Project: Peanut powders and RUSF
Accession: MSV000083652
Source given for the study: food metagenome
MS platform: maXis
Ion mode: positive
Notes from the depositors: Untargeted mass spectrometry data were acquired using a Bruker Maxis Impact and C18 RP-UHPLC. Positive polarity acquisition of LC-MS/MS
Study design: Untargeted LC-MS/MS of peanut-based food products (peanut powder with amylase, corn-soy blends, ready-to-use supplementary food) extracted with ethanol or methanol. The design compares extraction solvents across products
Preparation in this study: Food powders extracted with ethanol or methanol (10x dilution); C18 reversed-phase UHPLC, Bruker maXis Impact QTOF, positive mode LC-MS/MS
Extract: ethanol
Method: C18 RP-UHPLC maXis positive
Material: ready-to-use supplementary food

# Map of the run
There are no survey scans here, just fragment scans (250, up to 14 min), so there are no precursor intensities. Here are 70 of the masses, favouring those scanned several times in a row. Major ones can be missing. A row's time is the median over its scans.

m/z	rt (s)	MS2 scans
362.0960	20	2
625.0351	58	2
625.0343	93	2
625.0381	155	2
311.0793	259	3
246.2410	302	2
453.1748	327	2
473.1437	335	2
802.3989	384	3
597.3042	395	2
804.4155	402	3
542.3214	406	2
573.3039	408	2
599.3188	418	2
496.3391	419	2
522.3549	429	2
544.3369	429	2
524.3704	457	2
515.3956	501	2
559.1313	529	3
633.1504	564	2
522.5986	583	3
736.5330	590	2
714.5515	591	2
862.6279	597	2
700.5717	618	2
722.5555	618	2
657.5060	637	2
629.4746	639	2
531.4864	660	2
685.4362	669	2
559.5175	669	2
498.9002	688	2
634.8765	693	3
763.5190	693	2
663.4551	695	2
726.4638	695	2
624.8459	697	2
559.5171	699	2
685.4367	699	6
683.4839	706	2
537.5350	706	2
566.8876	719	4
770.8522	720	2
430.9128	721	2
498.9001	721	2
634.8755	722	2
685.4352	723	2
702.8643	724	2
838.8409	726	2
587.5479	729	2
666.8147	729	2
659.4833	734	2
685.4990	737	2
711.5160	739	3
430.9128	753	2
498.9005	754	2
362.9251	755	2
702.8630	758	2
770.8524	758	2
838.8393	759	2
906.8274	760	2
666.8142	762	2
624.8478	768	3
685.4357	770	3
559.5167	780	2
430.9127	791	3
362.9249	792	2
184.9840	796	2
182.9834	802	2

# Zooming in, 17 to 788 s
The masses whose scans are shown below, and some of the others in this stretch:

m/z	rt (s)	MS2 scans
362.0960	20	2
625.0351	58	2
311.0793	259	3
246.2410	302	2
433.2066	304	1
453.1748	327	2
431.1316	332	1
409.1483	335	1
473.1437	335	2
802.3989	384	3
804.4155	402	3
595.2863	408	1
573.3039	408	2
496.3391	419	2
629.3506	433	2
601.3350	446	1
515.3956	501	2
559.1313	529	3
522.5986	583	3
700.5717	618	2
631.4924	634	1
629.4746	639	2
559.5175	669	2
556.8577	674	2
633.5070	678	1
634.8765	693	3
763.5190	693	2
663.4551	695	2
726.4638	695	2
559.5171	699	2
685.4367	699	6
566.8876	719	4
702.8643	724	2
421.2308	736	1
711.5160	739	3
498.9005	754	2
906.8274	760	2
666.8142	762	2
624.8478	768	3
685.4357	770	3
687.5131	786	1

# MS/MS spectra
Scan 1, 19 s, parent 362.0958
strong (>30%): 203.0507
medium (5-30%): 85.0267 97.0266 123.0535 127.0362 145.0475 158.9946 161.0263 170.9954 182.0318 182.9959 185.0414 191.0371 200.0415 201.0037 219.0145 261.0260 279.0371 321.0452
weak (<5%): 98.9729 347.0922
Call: Losses from the precursor: C6H10O5 to 200.0415, C6H12O6 to 182.0318.

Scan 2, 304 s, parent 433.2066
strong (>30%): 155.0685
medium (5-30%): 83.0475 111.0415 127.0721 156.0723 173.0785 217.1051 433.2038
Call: [M+H]+ of C20H32O10; best candidate, uncertain: 1,4,7,14,17,20-hexaoxacyclohexacosane-8,13,21,26-tetrone, O=C1CCCCC(=O)OCCOCCOC(=O)CCCCC(=O)OCCOCCO1. Class: Carboxylic acids and derivatives.
Peaks:
- 83.0475 C5H7O+
- 155.0685 C8H11O3+
- 173.0785 C8H13O4+
- 217.1051 C10H17O5+
- 433.2038 C20H33O10+ precursor
Ranked candidates for C20H32O10 [M+H]+:
- 1,4,7,14,17,20-hexaoxacyclohexacosane-8,13,21,26-tetrone, O=C1CCCCC(=O)OCCOCCOC(=O)CCCCC(=O)OCCOCCO1 (0.65)
- none of these (0.35)

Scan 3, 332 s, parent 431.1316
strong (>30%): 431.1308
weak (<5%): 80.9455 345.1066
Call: The ion is C20H24NaO9+. Another ion of the same compound would help confirm this.

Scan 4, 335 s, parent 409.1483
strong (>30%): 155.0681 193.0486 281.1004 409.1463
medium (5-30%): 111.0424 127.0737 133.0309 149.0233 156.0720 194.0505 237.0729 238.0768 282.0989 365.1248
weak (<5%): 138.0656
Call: [M+H]+ of C20H24O9; a weak lead is O=C1CCCCC(=O)OCCOC(=O)c2ccccc2C(=O)OCCOCCO1 or something close to it.
Peaks:
- 111.0424 C6H7O2+
- 127.0737 C7H11O2+
- 155.0681 C8H11O3+
- 193.0486 C10H9O4+
- 237.0729 C12H13O5+
- 281.1004 C14H17O6+
- 409.1463 C20H25O9+ precursor
Ranked candidates for C20H24O9 [M+H]+:
- O=C1CCCCC(=O)OCCOC(=O)c2ccccc2C(=O)OCCOCCO1 (0.18)
- O=C1CCCCC(=O)OCCOC(=O)c2cccc(c2)C(=O)OCCOCCO1 (0.11)
- none of these (0.71)

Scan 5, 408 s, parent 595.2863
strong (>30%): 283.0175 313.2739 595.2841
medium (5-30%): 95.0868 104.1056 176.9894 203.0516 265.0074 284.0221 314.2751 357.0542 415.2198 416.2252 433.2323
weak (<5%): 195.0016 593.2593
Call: The ion is C25H49NaO12P+. Class: Glycerophospholipids.
Peaks:
- 176.9894 C3H7NaO5P+
- 195.0016 C3H9NaO6P+
- 415.2198 C19H37NaO6P+
- 433.2323 C21H38O7P+
- 595.2841 C25H49NaO12P+ precursor

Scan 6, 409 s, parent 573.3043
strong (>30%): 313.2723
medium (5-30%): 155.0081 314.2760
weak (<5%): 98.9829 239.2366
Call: Probably LPI 16:0, C25H49O12P, as [M+H]+.
Peaks:
- 98.9829 H4O4P+
- 155.0081 C3H8O5P+
- 313.2723 C19H37O3+

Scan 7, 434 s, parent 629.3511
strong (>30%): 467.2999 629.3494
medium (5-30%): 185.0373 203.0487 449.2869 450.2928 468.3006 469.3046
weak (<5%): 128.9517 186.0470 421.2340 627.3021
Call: The ion is C30H54NaO12+.

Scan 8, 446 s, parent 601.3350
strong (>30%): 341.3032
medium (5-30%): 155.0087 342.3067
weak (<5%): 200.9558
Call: A weak lead: LPI 18:0, C27H53O12P, [M+H]+.
Peaks:
- 155.0087 C3H8O5P+
- 341.3032 C21H41O3+

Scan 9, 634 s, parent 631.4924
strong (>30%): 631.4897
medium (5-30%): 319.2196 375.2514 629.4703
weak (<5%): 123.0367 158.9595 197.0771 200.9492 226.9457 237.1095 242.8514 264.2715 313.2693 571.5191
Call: The ion is C37H68NaO6+.

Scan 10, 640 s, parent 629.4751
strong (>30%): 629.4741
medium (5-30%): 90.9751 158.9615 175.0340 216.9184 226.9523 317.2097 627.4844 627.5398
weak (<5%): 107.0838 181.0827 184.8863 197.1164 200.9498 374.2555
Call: Tentative composition C37H66NaO6+. This spectrum alone may not be enough to confirm it.

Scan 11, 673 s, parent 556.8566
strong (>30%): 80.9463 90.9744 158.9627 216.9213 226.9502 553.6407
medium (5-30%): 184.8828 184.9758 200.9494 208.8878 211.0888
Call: Reads as inorganic or metal-containing ion.

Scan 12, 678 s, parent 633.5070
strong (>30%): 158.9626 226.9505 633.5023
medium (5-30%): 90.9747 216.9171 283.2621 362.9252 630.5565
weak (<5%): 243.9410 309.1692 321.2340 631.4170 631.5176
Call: Reads as inorganic or metal-containing ion.

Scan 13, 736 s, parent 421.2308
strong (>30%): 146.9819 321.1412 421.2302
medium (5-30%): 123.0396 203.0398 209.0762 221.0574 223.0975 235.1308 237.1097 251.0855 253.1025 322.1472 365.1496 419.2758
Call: [M+Na]+ of C18H39O7P; best candidate, uncertain: Tri(butoxyethyl)phosphate, CCCCOCCOP(=O)(OCCOCCCC)OCCOCCCC.

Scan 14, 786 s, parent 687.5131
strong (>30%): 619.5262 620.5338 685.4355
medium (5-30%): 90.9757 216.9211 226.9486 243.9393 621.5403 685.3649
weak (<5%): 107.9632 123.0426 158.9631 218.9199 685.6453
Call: Reads as inorganic or metal-containing ion.

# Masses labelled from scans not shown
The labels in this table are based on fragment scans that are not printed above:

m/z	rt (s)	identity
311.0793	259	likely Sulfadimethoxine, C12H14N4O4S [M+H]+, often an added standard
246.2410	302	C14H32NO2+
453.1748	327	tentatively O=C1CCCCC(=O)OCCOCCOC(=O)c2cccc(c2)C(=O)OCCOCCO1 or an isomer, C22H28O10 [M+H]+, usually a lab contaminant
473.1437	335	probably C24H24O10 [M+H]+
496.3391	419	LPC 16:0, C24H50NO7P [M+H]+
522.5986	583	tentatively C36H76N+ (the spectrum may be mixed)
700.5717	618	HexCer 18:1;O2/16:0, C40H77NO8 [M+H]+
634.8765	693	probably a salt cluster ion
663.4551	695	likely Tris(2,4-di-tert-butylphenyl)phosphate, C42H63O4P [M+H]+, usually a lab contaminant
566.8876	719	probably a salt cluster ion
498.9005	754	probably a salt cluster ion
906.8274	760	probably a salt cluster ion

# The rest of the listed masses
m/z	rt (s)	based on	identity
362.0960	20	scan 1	unassigned
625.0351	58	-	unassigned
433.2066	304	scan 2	tentatively 1,4,7,14,17,20-hexaoxacyclohexacosane-8,13,21,26-tetrone, C20H32O10 [M+H]+, usually a lab contaminant
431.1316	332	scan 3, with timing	probably [M+Na]+ of the molecule that gives 409.1483 (tentatively O=C1CCCCC(=O)OCCOC(=O)c2ccccc2C(=O)OCCOCCO1 or an isomer), usually a lab contaminant
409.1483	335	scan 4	tentatively O=C1CCCCC(=O)OCCOC(=O)c2ccccc2C(=O)OCCOCCO1 or an isomer, C20H24O9 [M+H]+, usually a lab contaminant
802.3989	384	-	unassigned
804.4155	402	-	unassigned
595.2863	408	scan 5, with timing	probably [M+Na]+ of the molecule that gives 573.3039 (likely LPI 16:0)
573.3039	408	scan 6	likely LPI 16:0, C25H49O12P [M+H]+
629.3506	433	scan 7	probably C30H54NaO12+
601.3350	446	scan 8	tentatively LPI 18:0, C27H53O12P [M+H]+
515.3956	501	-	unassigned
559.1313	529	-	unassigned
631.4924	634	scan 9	probably C37H68NaO6+
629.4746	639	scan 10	tentatively C37H66NaO6+
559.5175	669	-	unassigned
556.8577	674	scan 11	probably an inorganic or metal-containing ion
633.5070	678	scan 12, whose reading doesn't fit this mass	unassigned
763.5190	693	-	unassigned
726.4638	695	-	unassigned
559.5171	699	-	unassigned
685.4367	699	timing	probably [M+Na]+ of the molecule that gives 663.4551 (likely Tris(2,4-di-tert-butylphenyl)phosphate), usually a lab contaminant
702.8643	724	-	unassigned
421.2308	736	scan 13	tentatively Tri(butoxyethyl)phosphate, C18H39O7P [M+Na]+, usually a lab contaminant
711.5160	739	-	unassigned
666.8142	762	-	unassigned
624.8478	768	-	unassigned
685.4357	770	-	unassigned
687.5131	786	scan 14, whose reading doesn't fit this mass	unassigned

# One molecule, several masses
- At 335 s, 2 masses probably come from one molecule, tentatively O=C1CCCCC(=O)OCCOC(=O)c2ccccc2C(=O)OCCOCCO1 or an isomer (C20H24O9), usually a lab contaminant: 409.1483 [M+H]+ and 431.1316 [M+Na]+.
- At 408 s, 2 masses probably come from one molecule, likely LPI 16:0 (C25H49O12P): 573.3039 [M+H]+ and 595.2863 [M+Na]+.
- At 695 s, 2 masses probably come from one molecule, likely Tris(2,4-di-tert-butylphenyl)phosphate (C42H63O4P), usually a lab contaminant: 663.4551 [M+H]+ and 685.4367 [M+Na]+.